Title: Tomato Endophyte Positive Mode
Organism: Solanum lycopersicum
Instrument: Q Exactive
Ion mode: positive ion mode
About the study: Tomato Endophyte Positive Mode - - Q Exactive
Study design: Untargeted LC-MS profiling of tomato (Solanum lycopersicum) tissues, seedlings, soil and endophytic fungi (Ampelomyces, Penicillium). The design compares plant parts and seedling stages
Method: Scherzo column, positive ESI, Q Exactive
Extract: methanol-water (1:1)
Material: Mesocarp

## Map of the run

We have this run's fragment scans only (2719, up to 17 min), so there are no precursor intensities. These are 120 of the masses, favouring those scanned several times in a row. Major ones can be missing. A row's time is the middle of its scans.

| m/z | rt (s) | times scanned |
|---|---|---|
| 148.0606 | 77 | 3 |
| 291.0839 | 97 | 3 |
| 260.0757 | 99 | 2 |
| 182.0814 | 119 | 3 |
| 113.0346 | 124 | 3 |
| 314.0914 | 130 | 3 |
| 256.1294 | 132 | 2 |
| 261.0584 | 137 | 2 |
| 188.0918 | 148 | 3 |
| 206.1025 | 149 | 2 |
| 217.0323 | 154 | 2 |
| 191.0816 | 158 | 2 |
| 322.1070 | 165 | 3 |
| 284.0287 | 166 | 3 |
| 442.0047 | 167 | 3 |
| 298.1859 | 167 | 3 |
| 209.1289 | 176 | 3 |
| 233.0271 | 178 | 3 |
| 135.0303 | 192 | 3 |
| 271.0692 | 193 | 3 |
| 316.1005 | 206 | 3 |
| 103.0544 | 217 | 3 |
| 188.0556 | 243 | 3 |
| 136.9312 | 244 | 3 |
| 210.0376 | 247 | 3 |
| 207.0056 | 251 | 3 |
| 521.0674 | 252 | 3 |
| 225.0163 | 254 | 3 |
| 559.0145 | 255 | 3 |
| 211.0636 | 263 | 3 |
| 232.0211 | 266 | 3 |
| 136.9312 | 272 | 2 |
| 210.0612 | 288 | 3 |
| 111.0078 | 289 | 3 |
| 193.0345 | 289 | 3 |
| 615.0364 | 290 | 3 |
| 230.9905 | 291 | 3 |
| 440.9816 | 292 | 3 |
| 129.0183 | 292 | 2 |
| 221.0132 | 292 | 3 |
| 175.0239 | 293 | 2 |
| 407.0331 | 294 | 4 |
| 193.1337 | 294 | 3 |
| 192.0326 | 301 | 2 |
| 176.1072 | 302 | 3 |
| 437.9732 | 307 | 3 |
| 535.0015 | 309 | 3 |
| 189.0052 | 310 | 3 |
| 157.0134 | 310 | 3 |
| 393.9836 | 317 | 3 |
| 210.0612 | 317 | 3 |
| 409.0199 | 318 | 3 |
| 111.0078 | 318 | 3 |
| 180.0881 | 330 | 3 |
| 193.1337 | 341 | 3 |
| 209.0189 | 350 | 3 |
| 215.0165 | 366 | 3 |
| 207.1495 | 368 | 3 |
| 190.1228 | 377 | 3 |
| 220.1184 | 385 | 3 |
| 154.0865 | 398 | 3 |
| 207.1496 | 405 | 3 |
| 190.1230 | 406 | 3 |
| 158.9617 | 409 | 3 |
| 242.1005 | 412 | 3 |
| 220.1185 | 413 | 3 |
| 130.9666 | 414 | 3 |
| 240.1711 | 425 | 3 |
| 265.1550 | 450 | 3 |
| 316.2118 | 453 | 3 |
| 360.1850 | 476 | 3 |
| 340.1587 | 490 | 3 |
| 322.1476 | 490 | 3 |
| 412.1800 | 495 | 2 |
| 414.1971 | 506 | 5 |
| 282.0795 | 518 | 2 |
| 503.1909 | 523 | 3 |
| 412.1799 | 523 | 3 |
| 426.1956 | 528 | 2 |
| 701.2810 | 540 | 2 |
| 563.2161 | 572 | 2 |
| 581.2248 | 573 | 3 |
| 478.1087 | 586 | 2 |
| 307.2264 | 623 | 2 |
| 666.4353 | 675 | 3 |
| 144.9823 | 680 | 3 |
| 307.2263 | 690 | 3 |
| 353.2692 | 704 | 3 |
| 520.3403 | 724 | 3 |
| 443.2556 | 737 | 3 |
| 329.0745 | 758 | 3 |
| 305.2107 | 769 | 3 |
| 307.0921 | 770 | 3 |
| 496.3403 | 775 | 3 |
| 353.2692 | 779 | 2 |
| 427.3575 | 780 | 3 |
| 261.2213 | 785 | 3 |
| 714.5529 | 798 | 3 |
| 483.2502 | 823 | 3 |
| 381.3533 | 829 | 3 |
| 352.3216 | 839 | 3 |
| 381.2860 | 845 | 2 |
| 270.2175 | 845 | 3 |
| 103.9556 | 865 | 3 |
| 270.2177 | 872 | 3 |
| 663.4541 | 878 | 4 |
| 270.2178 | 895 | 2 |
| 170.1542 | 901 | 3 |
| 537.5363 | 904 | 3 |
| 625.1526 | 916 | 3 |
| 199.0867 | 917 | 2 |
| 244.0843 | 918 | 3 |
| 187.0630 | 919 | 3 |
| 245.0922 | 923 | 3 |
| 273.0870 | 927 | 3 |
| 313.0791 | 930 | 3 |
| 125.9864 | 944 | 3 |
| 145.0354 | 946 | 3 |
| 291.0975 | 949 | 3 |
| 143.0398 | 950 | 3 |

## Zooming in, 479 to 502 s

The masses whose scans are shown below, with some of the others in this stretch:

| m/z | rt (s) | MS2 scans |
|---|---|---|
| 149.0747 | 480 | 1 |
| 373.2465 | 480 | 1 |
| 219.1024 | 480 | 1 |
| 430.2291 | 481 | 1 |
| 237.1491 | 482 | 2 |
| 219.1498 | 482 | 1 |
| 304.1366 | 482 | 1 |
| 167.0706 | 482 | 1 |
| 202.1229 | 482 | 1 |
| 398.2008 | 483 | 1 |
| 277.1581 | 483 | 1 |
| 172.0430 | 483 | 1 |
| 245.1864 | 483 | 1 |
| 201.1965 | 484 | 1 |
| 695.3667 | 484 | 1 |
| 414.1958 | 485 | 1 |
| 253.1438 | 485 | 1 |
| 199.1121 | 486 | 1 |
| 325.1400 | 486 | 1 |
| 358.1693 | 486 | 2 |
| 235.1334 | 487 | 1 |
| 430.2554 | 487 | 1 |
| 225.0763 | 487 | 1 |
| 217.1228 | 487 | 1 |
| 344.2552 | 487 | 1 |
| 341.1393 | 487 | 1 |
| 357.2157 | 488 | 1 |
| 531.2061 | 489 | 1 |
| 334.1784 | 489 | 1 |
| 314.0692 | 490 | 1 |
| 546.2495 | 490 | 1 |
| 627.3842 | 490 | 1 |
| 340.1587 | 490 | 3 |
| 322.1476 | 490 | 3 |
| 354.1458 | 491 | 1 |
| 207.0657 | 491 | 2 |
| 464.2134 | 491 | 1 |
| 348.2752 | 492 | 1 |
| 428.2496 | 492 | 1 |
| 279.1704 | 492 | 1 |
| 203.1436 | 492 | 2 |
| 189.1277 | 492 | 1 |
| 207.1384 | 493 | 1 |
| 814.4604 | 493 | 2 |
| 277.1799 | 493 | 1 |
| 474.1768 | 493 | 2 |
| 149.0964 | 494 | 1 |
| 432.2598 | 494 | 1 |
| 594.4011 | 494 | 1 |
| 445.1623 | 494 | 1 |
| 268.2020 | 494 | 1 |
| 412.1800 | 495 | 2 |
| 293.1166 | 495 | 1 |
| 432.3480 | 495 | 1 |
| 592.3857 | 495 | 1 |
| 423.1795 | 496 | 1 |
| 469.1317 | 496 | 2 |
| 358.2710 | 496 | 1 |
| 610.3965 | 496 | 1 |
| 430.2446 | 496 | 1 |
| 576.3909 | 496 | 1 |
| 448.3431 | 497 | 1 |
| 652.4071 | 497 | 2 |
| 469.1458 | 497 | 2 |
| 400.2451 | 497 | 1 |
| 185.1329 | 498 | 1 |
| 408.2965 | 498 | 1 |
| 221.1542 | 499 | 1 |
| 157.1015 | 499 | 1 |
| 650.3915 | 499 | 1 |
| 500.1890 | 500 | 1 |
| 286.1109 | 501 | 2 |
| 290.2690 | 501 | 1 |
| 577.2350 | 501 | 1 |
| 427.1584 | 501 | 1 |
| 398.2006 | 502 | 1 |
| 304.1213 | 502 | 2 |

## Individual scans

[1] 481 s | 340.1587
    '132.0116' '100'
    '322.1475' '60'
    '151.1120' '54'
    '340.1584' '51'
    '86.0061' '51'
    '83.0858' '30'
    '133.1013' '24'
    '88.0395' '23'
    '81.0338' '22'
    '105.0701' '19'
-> Tentative composition C17H26NO4S+. (p = 0.59).
Peak assignments: 340.1584 = C17H26NO4S+ (precursor); 322.1475 = C17H24NO3S+ (H2O lost); 151.1120 = C10H15O+; 133.1013 = C10H13+; 132.0116 = C4H6NO2S+; 105.0701 = C8H9+; 88.0395 = C3H6NO2+; 86.0061 = C3H4NS+; 83.0858 = C6H11+; 81.0338 = C5H5O+

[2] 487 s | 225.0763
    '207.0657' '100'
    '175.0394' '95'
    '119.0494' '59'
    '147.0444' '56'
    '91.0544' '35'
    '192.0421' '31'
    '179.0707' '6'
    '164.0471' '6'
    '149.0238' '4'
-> Putatively Sinapic acid (C11H12O5, [M+H]+): COc1cc(C=CC(=O)O)cc(OC)c1O. Class: Phenylpropanoids and polyketides > Cinnamic acids and derivatives.
Peak assignments: 207.0657 = C11H11O4+ (H2O lost); 192.0421 = C10H8O4+•; 179.0707 = C10H11O3+ (CH2O2 lost); 175.0394 = C10H7O3+; 149.0238 = C8H5O3+ (C3H8O2 lost); 147.0444 = C9H7O2+ coumaroyl acylium; 119.0494 = C8H7O+; 91.0544 = C7H7+ benzyl/tropylium

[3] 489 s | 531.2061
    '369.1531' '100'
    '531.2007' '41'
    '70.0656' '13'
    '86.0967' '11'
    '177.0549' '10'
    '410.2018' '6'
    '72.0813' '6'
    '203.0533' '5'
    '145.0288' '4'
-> Neutral losses: C6H10O5 to 369.1531. Low-mass fragments fit 86.0967 C5H12N+, 72.0813 C4H10N+, 70.0656 C4H8N+. No confident formula. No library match.

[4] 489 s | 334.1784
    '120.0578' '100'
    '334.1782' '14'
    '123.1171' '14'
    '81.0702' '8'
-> C16H29ClNO4+; most likely C16H28ClNO4 as [M+H]+. No structure assigned. (p = 0.77).
Possible structures for C16H28ClNO4 [M+H]+ (probability): CC1(C)CC(OC(=O)CCCC(=O)O)CC(C)(C)N1CCCl (in silico) (14%); other (86%)
Peak assignments: 334.1782 = C16H29ClNO4+ (precursor); 123.1171 = C9H15+; 120.0578 = C5H11ClN+; 81.0702 = C6H9+

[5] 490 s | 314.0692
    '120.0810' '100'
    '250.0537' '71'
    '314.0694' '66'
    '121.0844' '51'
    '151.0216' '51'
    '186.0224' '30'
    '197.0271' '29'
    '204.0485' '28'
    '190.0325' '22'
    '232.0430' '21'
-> C13H16NO6S+; most likely C13H15NO6S as [M+H]+. No structure assigned. (p = 0.83).
Peak assignments: 314.0694 = C13H16NO6S+ (precursor); 250.0537 = C12H12NO3S+ (CH2O2 + H2O lost); 232.0430 = C12H10NO2S+; 204.0485 = C11H10NOS+; 197.0271 = C9H9O3S+; 190.0325 = C10H8NOS+; 186.0224 = C7H8NO3S+; 151.0216 = C8H7OS+; 120.0810 = C8H10N+

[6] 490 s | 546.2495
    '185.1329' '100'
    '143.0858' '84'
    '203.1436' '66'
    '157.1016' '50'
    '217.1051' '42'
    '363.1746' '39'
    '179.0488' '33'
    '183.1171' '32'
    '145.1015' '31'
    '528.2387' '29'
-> C24H40N3O9S+; most likely C24H39N3O9S as [M+H]+. No structure assigned. (p = 0.74).
Peak assignments: 528.2387 = C24H38N3O8S+ (H2O lost); 363.1746 = C19H27N2O3S+; 217.1051 = C14H17S+; 203.1436 = C14H19O+; 185.1329 = C14H17+; 183.1171 = C14H15+; 157.1016 = C12H13+; 145.1015 = C11H13+; 143.0858 = C11H11+

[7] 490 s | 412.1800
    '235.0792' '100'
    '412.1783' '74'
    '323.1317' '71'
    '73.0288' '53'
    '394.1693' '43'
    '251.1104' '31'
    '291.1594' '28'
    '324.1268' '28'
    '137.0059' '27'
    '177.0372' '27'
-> Neutral losses: H2O to 394.1693. Candidate ion formulas, none certain: C20H30NO6S+ 0.81. If right, neutral C20H29NO6S, [M+H]+. Assuming C20H30NO6S+: fragments: 394.1693 C20H28NO5S+, 324.1268 C16H22NO4S+, 323.1317 C17H23O4S+, 291.1594 C17H23O4+, 251.1104 C14H19O2S+, 235.0792 C13H15O2S+, 177.0372 C10H9OS+, 137.0059 C7H5OS+, 73.0288 C3H5O2+. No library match.

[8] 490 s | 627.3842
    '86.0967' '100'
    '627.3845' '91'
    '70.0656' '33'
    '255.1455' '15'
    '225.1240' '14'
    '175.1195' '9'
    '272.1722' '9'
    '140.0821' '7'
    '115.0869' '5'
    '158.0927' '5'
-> Tentative composition C28H51N8O8+. (p = 0.81).
Peak assignments: 627.3845 = C28H51N8O8+ (precursor); 272.1722 = C11H22N5O3+; 225.1240 = C11H17N2O3+; 175.1195 = C6H15N4O2+; 158.0927 = C6H12N3O2+; 140.0821 = C6H10N3O+; 115.0869 = C5H11N2O+; 86.0967 = C5H12N+; 70.0656 = C4H8N+

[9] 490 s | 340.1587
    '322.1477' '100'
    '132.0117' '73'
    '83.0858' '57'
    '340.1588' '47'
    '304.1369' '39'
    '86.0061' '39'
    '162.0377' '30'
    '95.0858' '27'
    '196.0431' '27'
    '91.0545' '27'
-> Tentative composition C17H26NO4S+. (p = 0.54).
Peak assignments: 340.1588 = C17H26NO4S+ (precursor); 322.1477 = C17H24NO3S+ (H2O lost); 304.1369 = C17H22NO2S+ (2 H2O lost); 196.0431 = C9H10NO2S+; 162.0377 = C9H8NS+; 132.0117 = C4H6NO2S+; 95.0858 = C7H11+; 91.0545 = C7H7+; 86.0061 = C3H4NS+; 83.0858 = C6H11+

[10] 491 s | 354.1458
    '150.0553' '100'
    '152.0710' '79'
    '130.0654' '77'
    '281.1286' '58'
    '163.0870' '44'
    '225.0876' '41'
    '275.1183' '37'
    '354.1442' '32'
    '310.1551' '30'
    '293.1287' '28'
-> C19H20N3O4+; most likely C19H19N3O4 as [M+H]+. No structure assigned. (p = 0.88).
Possible structures for C19H19N3O4 [M+H]+ (probability): Cc1ncc(CO)c(C2NC(C(=O)O)Cc3c2[nH]c2ccccc32)c1O (46%); Cc1ncc(CO)c(C=NC(Cc2c[nH]c3ccccc23)C(=O)O)c1O (9%); O=C(O)C1=CC(=CC=NC(Cc2c[nH]c3ccccc23)C(=O)O)CCN1 (3%); other (42%)
Peak assignments: 354.1442 = C19H20N3O4+ (precursor); 310.1551 = C18H20N3O2+ (CO2 lost); 293.1287 = C18H17N2O2+ (CH3NO2 lost); 281.1286 = C17H17N2O2+ (C2H3NO2 lost); 275.1183 = C18H15N2O+ (CH5NO3 lost); 225.0876 = C10H13N2O4+; 163.0870 = C9H11N2O+; 152.0710 = C8H10NO2+; 150.0553 = C8H8NO2+; 130.0654 = C9H8N+

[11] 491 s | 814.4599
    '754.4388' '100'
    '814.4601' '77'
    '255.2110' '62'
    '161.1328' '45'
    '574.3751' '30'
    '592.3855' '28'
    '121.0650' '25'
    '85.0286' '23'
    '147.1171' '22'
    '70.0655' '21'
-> C41H68NO15+; most likely C41H67NO15 as [M+H]+. No structure assigned. (p = 0.75). Class: Steroids and steroid derivatives.
Peak assignments: 814.4601 = C41H68NO15+ (precursor); 754.4388 = C39H64NO13+ (C2H4O2 lost); 592.3855 = C33H54NO8+; 574.3751 = C33H52NO7+; 255.2110 = C19H27+; 161.1328 = C12H17+; 147.1171 = C11H15+; 121.0650 = C8H9O+; 85.0286 = C4H5O2+; 70.0655 = C4H8N+

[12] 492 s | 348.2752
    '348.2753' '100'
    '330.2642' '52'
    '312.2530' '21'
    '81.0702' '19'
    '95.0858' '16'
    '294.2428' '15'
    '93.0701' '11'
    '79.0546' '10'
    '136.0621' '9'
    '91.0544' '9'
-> C18H38NO5+; most likely C18H37NO5 as [M+H]+. No structure assigned. (p = 0.98).
Peak assignments: 348.2753 = C18H38NO5+ (precursor); 330.2642 = C18H36NO4+ (H2O lost); 312.2530 = C18H34NO3+ (2 H2O lost); 294.2428 = C18H32NO2+ (3 H2O lost); 95.0858 = C7H11+; 93.0701 = C7H9+; 91.0544 = C7H7+; 81.0702 = C6H9+; 79.0546 = C6H7+

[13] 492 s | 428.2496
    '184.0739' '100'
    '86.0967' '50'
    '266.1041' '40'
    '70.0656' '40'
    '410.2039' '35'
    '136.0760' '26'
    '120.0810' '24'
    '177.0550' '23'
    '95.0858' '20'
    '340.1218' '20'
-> Low-mass fragments fit 136.0760 C8H10NO+, 120.0810 C8H10N+, 95.0858 C7H11+, 86.0967 C5H12N+, 70.0656 C4H8N+. No confident formula. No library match.

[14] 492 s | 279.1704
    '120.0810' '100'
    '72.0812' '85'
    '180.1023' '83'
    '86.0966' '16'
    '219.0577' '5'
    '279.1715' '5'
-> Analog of Valylphenylalanine (CC(C)C(N)C(=O)NC(Cc1ccccc1)C(=O)O); mass difference +14.0157, +CH2. Formula C15H22N2O3, [M+H]+. Probably one more CH2 (methylated form or homolog); the site is not known. Treat the relationship as a lead only.
Peak assignments: 279.1715 = C15H23N2O3+ (precursor); 180.1023 = C10H14NO2+ (C5H9NO lost); 120.0810 = C8H10N+; 86.0966 = C5H12N+; 72.0812 = C4H10N+

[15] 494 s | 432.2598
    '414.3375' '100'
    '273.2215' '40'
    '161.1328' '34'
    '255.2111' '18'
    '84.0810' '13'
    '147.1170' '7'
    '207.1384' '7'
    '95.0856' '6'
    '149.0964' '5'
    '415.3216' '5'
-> C21H38NO8+; most likely C21H34O8 as [M+NH4]+. No structure assigned. A better scan would help confirm this. (p = 0.79).
Peak assignments: 273.2215 = C19H29O+; 255.2111 = C19H27+; 207.1384 = C13H19O2+; 161.1328 = C12H17+; 149.0964 = C10H13O+; 147.1170 = C11H15+; 95.0856 = C7H11+

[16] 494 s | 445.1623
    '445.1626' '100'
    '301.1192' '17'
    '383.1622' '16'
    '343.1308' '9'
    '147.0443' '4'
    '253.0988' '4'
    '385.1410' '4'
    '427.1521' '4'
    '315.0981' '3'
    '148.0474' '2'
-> C17H30N2NaO8S+; most likely C17H30N2O8S as [M+Na]+. No structure assigned. This ion alone may not settle the call. (p = 0.92).
Peak assignments: 445.1626 = C17H30N2NaO8S+ (precursor); 427.1521 = C17H28N2NaO7S+ (H2O lost); 385.1410 = C15H26N2NaO6S+ (C2H4O2 lost); 383.1622 = C16H28N2NaO5S+ (CH2O3 lost); 343.1308 = C13H24N2NaO5S+; 315.0981 = C11H20N2NaO5S+; 253.0988 = C10H18N2NaO2S+; 147.0443 = C9H7O2+

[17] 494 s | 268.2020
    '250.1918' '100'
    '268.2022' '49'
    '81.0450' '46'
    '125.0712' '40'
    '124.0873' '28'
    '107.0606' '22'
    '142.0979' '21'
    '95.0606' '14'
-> Tentatively CCCCCCCC(=O)NC(CO)Cc1cnc[nH]1 (C14H25N3O2, [M+H]+). (p = 0.64). Class: Fatty Acyls.
Possible structures for C14H25N3O2 [M+H]+ (probability): CCCCCCCC(=O)NC(CO)Cc1cnc[nH]1 (64%); other (36%)
Peak assignments: 268.2022 = C14H26N3O2+ (precursor); 250.1918 = C14H24N3O+ (H2O lost); 142.0979 = C6H12N3O+; 125.0712 = C6H9N2O+; 124.0873 = C6H10N3+; 107.0606 = C6H7N2+; 95.0606 = C5H7N2+; 81.0450 = C4H5N2+

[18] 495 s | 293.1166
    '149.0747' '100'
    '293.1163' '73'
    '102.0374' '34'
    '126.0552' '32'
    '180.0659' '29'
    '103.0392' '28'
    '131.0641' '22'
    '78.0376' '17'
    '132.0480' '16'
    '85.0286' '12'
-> Ion formula C11H21N2O5S+; adduct and structure open. (p = 0.91).
Peak assignments: 293.1163 = C11H21N2O5S+ (precursor); 180.0659 = C9H10NO3+; 149.0747 = C5H13N2OS+; 132.0480 = C5H10NOS+; 131.0641 = C5H11N2S+; 126.0552 = C6H8NO2+; 103.0392 = C4H7O3+; 102.0374 = C4H8NS+; 85.0286 = C4H5O2+; 78.0376 = C2H8NS+

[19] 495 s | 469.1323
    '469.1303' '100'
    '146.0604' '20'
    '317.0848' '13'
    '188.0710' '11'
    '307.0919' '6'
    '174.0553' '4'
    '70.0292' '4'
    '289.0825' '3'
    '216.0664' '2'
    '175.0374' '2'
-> Ion formula C19H26NaO12+; adduct and structure open.

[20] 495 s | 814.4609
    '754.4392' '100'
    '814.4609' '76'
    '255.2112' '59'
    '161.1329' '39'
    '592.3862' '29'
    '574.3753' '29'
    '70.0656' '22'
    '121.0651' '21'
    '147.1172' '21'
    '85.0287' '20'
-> C41H68NO15+; most likely C41H67NO15 as [M+H]+. No structure assigned. (p = 0.75). Class: Steroids and steroid derivatives.
Peak assignments: 814.4609 = C41H68NO15+ (precursor); 754.4392 = C39H64NO13+ (C2H4O2 lost); 592.3862 = C33H54NO8+; 574.3753 = C33H52NO7+; 255.2112 = C19H27+; 161.1329 = C12H17+; 147.1172 = C11H15+; 121.0651 = C8H9O+; 85.0287 = C4H5O2+; 70.0656 = C4H8N+

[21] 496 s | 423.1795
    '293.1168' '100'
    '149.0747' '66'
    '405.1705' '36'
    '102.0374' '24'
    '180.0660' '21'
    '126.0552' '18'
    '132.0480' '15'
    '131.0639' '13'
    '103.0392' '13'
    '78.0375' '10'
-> Appears at about the same time as scan 16, and the two masses fit one molecule, C17H30N2O8S, as [M+Na]+ there and [M+H]+ here. That would make the ion C17H31N2O8S+.
Possible structures for C17H30N2O8S [M+H]+ (probability): CC(C)(CO)C(O)C(=O)NCCC(=O)NCCSC(=O)CC(O)CCC(=O)O (11%); CC(O)(CC(=O)O)CC(=O)SCCNC(=O)CCNC(=O)C(O)C(C)(C)CO (in silico) (5%); other (84%)
Peak assignments: 405.1705 = C17H29N2O7S+ (H2O lost); 293.1168 = C11H21N2O5S+; 180.0660 = C9H10NO3+; 149.0747 = C5H13N2OS+; 132.0480 = C5H10NOS+; 131.0639 = C5H11N2S+; 126.0552 = C6H8NO2+; 103.0392 = C4H7O3+; 102.0374 = C4H8NS+; 78.0375 = C2H8NS+

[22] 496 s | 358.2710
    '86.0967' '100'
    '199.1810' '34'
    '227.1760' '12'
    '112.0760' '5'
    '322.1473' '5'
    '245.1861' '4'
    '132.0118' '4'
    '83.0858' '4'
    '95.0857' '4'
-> C18H36N3O4+; most likely C18H35N3O4 as [M+H]+. No structure assigned. (p = 0.94).
Possible structures for C18H35N3O4 [M+H]+ (probability): Leu-leu-leu, CC(C)CC(N)C(=O)NC(CC(C)C)C(=O)NC(CC(C)C)C(=O)O (16%); other (84%)
Peak assignments: 245.1861 = C12H25N2O3+; 227.1760 = C12H23N2O2+; 199.1810 = C11H23N2O+; 112.0760 = C6H10NO+; 95.0857 = C7H11+; 86.0967 = C5H12N+; 83.0858 = C6H11+

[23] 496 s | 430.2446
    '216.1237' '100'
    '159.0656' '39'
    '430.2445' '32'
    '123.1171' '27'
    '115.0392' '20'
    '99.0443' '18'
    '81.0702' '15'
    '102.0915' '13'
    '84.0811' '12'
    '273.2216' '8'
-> [M+H]+ of C21H35NO8, probably COC(=O)CCC(=O)OCCN1C(C)(C)CC(OC(=O)CCC(=O)OC)CC1(C)C. (p = 0.76). Class: Carboxylic acids and derivatives.
Possible structures for C21H35NO8 [M+H]+ (probability): COC(=O)CCC(=O)OCCN1C(C)(C)CC(OC(=O)CCC(=O)OC)CC1(C)C (76%); other (24%)
Peak assignments: 430.2445 = C21H36NO8+ (precursor); 273.2216 = C19H29O+; 216.1237 = C10H18NO4+; 159.0656 = C7H11O4+ (*CCOC(=O)CCC(=O)OC); 123.1171 = C9H15+; 115.0392 = C5H7O3+ (*C(=O)CCC(=O)OC); 102.0915 = C5H12NO+; 99.0443 = C5H7O2+; 84.0811 = C5H10N+ tetrahydropyridinium (piperidine type); 81.0702 = C6H9+

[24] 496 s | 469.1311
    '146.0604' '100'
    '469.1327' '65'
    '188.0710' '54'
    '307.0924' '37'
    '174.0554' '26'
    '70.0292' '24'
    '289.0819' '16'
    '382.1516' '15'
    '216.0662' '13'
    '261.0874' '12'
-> Tentative composition C19H26NaO12+. This ion alone may not settle the call. Much of the strong signal is not assigned to this ion.

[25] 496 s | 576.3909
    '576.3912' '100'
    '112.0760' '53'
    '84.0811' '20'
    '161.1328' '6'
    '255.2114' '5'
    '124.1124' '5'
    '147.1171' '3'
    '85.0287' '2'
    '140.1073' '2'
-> Tentative composition C33H54NO7+. (p = 0.76).
Peak assignments: 576.3912 = C33H54NO7+ (precursor); 255.2114 = C19H27+; 161.1328 = C12H17+; 147.1171 = C11H15+; 140.1073 = C8H14NO+; 124.1124 = C8H14N+; 112.0760 = C6H10NO+; 85.0287 = C4H5O2+; 84.0811 = C5H10N+

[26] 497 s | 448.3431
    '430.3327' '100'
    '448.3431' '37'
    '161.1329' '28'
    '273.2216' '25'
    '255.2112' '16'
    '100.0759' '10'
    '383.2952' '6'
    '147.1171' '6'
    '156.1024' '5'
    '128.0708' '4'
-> Ion formula C27H46NO4+; adduct and structure open. (p = 1.00). Class: Steroids and steroid derivatives.
Peak assignments: 448.3431 = C27H46NO4+ (precursor); 430.3327 = C27H44NO3+ (H2O lost); 383.2952 = C26H39O2+; 273.2216 = C19H29O+; 255.2112 = C19H27+; 161.1329 = C12H17+; 156.1024 = C8H14NO2+; 147.1171 = C11H15+; 128.0708 = C6H10NO2+; 100.0759 = C5H10NO+

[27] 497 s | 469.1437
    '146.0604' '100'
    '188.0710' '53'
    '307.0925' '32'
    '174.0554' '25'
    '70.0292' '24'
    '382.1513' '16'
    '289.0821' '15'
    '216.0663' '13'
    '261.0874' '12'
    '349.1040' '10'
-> C20H25N2O11+; most likely C20H24N2O11 as [M+H]+. No structure assigned. (p = 1.00).
Possible structures for C20H24N2O11 [M+H]+ (probability): O=C(O)CC(NC(=O)CC1C(=O)N(C2OC(CO)C(O)C(O)C2O)c2ccccc21)C(=O)O (19%); other (81%)
Peak assignments: 382.1513 = C18H24NO8+ (C2HNO3 lost); 349.1040 = C16H17N2O7+; 307.0925 = C14H15N2O6+; 289.0821 = C14H13N2O5+; 261.0874 = C13H13N2O4+; 216.0663 = C12H10NO3+; 188.0710 = C11H10NO2+; 174.0554 = C10H8NO2+; 146.0604 = C9H8NO+; 70.0292 = C3H4NO+

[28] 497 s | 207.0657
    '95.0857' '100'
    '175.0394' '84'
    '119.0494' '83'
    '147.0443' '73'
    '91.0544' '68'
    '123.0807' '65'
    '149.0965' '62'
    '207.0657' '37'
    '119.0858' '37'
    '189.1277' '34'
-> Appears at about the same time as scan 2, and the two masses fit one molecule, C11H12O5, as [M+H]+ there and [M+H-H2O]+ here. Tentatively Sinapic acid, COc1cc(C=CC(=O)O)cc(OC)c1O (C11H12O5, [M+H-H2O]+). (p = 0.62). Class: Cinnamic acids and derivatives.
Possible structures for C11H12O5 [M+H-H2O]+ (probability): Sinapic acid, COc1cc(C=CC(=O)O)cc(OC)c1O (62%); other (38%)
Peak assignments: 207.0657 = C11H11O4+ (precursor); 175.0394 = C10H7O3+ (CH4O lost); 147.0443 = C9H7O2+ (C2H4O2 lost); 123.0807 = C8H11O+ (C3O3 lost); 119.0858 = C9H11+ (C2O4 lost); 119.0494 = C8H7O+ (C3H4O3 lost); 91.0544 = C7H7+

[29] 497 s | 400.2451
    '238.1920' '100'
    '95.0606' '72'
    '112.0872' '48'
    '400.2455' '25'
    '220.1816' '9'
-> C19H34N3O6+; most likely C19H33N3O6 as [M+H]+. No structure assigned. (p = 0.93).
Possible structures for C19H33N3O6 [M+H]+ (probability): CCCCCCCC(=O)NCCc1cncn1C1OC(CO)C(O)C(O)C1O (in silico) (18%); other (82%)
Peak assignments: 400.2455 = C19H34N3O6+ (precursor); 238.1920 = C13H24N3O+; 220.1816 = C13H22N3+; 112.0872 = C5H10N3+; 95.0606 = C5H7N2+

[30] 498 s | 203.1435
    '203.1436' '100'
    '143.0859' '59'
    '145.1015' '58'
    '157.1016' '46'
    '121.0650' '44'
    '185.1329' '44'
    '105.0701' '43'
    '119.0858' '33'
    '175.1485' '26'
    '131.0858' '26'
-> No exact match. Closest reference: 8a-methyl-3,5-dimethylidene-dodecahydronaphtho[2,3-b]furan-2-one, C=C1C(=O)OC2CC3(C)CCCC(=C)C3CC12 ([M+H-H2O]+ 215.1430), shifted by -12.0000 (-C). Ion formula C14H19O+. The scaffold is a hypothesis.
Peak assignments: 203.1436 = C14H19O+ (precursor); 185.1329 = C14H17+ (H2O lost); 175.1485 = C13H19+ (CO lost); 157.1016 = C12H13+ (C2H6O lost); 145.1015 = C11H13+ (C3H6O lost); 143.0859 = C11H11+ (C3H8O lost); 131.0858 = C10H11+ (C4H8O lost); 121.0650 = C8H9O+ (C6H10 lost); 119.0858 = C9H11+ (C5H8O lost); 105.0701 = C8H9+ (C6H10O lost)

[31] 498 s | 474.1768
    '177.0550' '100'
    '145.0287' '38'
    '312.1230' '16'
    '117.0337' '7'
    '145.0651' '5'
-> C24H28NO9+; most likely C24H27NO9 as [M+H]+. No structure assigned. (p = 0.81).
Peak assignments: 312.1230 = C18H18NO4+; 177.0550 = C10H9O3+; 145.0651 = C10H9O+; 145.0287 = C9H5O2+; 117.0337 = C8H5O+

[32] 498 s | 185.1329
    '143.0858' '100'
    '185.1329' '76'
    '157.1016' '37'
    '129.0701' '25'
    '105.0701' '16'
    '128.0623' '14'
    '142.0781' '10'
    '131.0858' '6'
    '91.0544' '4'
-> Ion formula C14H17+; adduct and structure open. (p = 1.00).
Peak assignments: 185.1329 = C14H17+ (precursor); 157.1016 = C12H13+ (C2H4 lost); 143.0858 = C11H11+ (C3H6 lost); 142.0781 = C11H10+•; 131.0858 = C10H11+ (C4H6 lost); 129.0701 = C10H9+ (C4H8 lost); 128.0623 = C10H8+•; 105.0701 = C8H9+ (C6H8 lost); 91.0544 = C7H7+ (C7H10 lost)

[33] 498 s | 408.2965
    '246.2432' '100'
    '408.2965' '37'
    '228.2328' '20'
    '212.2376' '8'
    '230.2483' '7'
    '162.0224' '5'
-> C20H42NO7+; most likely C20H41NO7 as [M+H]+. No structure assigned. (p = 0.90).
Peak assignments: 408.2965 = C20H42NO7+ (precursor); 246.2432 = C14H32NO2+; 230.2483 = C14H32NO+; 228.2328 = C14H30NO+; 212.2376 = C14H30N+

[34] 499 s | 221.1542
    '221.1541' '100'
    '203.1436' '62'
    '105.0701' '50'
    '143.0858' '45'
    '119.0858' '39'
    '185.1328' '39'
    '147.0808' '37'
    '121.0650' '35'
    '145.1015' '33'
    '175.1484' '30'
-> Ion formula C14H21O2+; adduct and structure open. (p = 0.99).
Peak assignments: 221.1541 = C14H21O2+ (precursor); 203.1436 = C14H19O+ (H2O lost); 185.1328 = C14H17+ (2 H2O lost); 175.1484 = C13H19+ (CH2O2 lost); 147.0808 = C10H11O+ (C4H10O lost); 145.1015 = C11H13+ (C3H8O2 lost); 143.0858 = C11H11+; 121.0650 = C8H9O+; 119.0858 = C9H11+; 105.0701 = C8H9+

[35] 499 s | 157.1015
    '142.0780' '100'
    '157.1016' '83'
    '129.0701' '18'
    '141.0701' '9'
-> Ion formula C12H13+; adduct and structure open. (p = 1.00).
Peak assignments: 157.1016 = C12H13+ (precursor); 142.0780 = C11H10+•; 141.0701 = C11H9+ (CH4 lost); 129.0701 = C10H9+ (C2H4 lost)

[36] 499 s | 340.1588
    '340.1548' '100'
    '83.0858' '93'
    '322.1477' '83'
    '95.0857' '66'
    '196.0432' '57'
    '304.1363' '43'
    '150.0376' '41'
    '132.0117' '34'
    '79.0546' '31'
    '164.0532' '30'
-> Neutral losses: H2O to 322.1477. Candidate ion formulas, none certain: C17H26NO4S+ 0.83. If right, neutral C17H25NO4S, [M+H]+. Assuming C17H26NO4S+: fragments: 322.1477 C17H24NO3S+, 304.1363 C17H22NO2S+, 196.0432 C9H10NO2S+, 164.0532 C9H10NS+, 150.0376 C8H8NS+, 132.0117 C4H6NO2S+, 95.0857 C7H11+, 83.0858 C6H11+, 79.0546 C6H7+. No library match.

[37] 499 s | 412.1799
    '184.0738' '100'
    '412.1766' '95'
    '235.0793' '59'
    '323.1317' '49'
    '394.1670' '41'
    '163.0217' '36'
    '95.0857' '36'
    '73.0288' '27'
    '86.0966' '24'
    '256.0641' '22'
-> Candidate ion formulas, none certain: C20H30NO6S+ 0.81. If right, neutral C20H29NO6S, [M+H]+. Assuming C20H30NO6S+: assigned ions: 394.1670 C20H28NO5S+, 323.1317 C17H23O4S+, 256.0641 C11H14NO4S+, 235.0793 C13H15O2S+, 163.0217 C9H7OS+, 95.0857 C7H11+, 86.0966 C5H12N+, 73.0288 C3H5O2+. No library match.

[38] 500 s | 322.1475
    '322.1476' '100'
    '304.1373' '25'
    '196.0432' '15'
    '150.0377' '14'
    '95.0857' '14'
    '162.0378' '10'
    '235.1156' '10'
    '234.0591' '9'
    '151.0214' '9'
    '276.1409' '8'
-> Tentative composition C17H24NO3S+. (p = 0.87).
Peak assignments: 322.1476 = C17H24NO3S+ (precursor); 304.1373 = C17H22NO2S+ (H2O lost); 276.1409 = C16H22NOS+ (CH2O2 lost); 235.1156 = C14H19OS+ (C3H5NO2 lost); 234.0591 = C12H12NO2S+ (C5H12O lost); 196.0432 = C9H10NO2S+; 162.0378 = C9H8NS+; 151.0214 = C8H7OS+; 150.0377 = C8H8NS+; 95.0857 = C7H11+

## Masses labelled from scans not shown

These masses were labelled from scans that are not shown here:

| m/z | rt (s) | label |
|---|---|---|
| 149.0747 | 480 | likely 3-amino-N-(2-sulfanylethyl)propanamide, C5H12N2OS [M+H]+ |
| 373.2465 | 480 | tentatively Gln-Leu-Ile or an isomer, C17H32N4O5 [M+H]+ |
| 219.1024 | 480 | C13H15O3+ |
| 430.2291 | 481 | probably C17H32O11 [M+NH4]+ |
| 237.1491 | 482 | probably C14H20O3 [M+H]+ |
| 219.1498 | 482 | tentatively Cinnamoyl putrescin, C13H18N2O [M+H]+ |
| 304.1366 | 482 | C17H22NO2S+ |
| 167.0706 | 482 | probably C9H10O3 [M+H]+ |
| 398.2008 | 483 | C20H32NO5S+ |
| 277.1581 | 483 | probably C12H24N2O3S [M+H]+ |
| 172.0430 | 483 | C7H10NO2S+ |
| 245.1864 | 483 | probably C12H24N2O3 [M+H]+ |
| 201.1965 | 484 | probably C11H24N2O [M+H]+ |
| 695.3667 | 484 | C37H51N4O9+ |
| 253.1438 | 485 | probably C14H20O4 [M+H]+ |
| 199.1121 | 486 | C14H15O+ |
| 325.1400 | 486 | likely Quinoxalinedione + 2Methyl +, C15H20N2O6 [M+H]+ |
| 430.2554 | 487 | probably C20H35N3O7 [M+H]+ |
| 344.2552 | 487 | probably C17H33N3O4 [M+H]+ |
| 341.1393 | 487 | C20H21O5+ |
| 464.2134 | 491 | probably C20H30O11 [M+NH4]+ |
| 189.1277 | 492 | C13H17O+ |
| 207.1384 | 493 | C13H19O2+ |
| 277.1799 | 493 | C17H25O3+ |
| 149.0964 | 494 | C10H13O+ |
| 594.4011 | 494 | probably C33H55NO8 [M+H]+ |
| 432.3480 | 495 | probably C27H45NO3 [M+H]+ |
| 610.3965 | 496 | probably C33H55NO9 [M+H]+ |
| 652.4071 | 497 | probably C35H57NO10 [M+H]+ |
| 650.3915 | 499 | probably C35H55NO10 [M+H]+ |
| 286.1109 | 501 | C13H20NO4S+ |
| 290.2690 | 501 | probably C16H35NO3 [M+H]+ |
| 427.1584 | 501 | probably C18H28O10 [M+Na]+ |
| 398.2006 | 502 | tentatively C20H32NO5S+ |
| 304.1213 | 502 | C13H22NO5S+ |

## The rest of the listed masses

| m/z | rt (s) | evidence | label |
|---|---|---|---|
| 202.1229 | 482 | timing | probably [M+H-NH3]+ of the molecule that gives 219.1498 (tentatively Cinnamoyl putrescin) |
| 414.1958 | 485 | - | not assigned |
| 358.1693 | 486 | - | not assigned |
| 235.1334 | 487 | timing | probably [M+H-H2O]+ of the molecule that gives 253.1438 (C14H20O4) |
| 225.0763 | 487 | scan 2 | putatively Sinapic acid, C11H12O5 [M+H]+ |
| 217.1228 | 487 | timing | probably [M+H-2H2O]+ of the molecule that gives 253.1438 (C14H20O4) |
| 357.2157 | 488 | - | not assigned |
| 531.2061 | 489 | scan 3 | not assigned |
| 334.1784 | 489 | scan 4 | probably C16H28ClNO4 [M+H]+ |
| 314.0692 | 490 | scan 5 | probably C13H15NO6S [M+H]+ |
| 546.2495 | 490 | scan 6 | probably C24H39N3O9S [M+H]+ |
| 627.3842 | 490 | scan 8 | tentatively C28H51N8O8+ |
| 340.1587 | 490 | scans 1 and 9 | tentatively C17H26NO4S+ |
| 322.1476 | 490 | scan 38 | tentatively C17H24NO3S+ |
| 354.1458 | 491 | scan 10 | probably C19H19N3O4 [M+H]+ |
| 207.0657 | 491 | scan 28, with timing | probably [M+H-H2O]+ of the molecule that gives 225.0763 (putatively Sinapic acid) |
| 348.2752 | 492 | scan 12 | probably C18H37NO5 [M+H]+ |
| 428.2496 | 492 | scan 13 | not assigned |
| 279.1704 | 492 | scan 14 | probably C15H22N2O3 [M+H]+ |
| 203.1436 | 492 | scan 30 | C14H19O+ |
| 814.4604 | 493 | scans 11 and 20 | probably C41H67NO15 [M+H]+ |
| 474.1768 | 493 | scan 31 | probably C24H27NO9 [M+H]+ |
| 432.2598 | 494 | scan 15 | probably C21H34O8 [M+NH4]+ |
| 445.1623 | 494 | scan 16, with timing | probably [M+Na]+ of the molecule that gives 423.1795 (C17H30N2O8S) |
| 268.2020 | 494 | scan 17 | tentatively CCCCCCCC(=O)NC(CO)Cc1cnc[nH]1, C14H25N3O2 [M+H]+ |
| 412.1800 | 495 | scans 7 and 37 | not assigned |
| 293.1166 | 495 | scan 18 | C11H21N2O5S+ |
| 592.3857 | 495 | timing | probably [M+H-H2O]+ of the molecule that gives 610.3965 (C33H55NO9) |
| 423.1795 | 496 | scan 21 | probably C17H30N2O8S [M+H]+ |
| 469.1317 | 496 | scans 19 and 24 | probably C19H26NaO12+ |
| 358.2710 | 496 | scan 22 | probably C18H35N3O4 [M+H]+ |
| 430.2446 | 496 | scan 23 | likely COC(=O)CCC(=O)OCCN1C(C)(C)CC(OC(=O)CCC(=O)OC)CC1(C)C, C21H35NO8 [M+H]+, usually a lab contaminant |
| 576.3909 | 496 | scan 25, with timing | probably [M+H-H2O]+ of the molecule that gives 594.4011 (C33H55NO8) |
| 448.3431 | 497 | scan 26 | C27H46NO4+ |
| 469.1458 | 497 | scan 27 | probably C20H24N2O11 [M+H]+ |
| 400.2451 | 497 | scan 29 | probably C19H33N3O6 [M+H]+ |
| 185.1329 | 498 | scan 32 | C14H17+ |
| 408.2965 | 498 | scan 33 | probably C20H41NO7 [M+H]+ |
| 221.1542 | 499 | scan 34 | C14H21O2+ |
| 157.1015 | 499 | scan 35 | C12H13+ |
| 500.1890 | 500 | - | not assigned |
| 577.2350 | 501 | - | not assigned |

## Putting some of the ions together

- At 482 s, 2 masses probably come from one molecule, tentatively Cinnamoyl putrescin (C13H18N2O): 219.1498 [M+H]+ and 202.1229 [M+H-NH3]+.
- At 485 s, 3 masses probably come from one molecule, C14H20O4: 253.1438 [M+H]+, 235.1334 [M+H-H2O]+ and 217.1228 [M+H-2H2O]+.
- At 487 s, 2 masses probably come from one molecule, putatively Sinapic acid (C11H12O5): 225.0763 [M+H]+ and 207.0657 [M+H-H2O]+.
- At 494 s, 2 masses probably come from one molecule, C33H55NO8: 594.4011 [M+H]+ and 576.3909 [M+H-H2O]+.
- At 496 s, 2 masses probably come from one molecule, C17H30N2O8S: 423.1795 [M+H]+ and 445.1623 [M+Na]+.
- At 496 s, 2 masses probably come from one molecule, C33H55NO9: 610.3965 [M+H]+ and 592.3857 [M+H-H2O]+.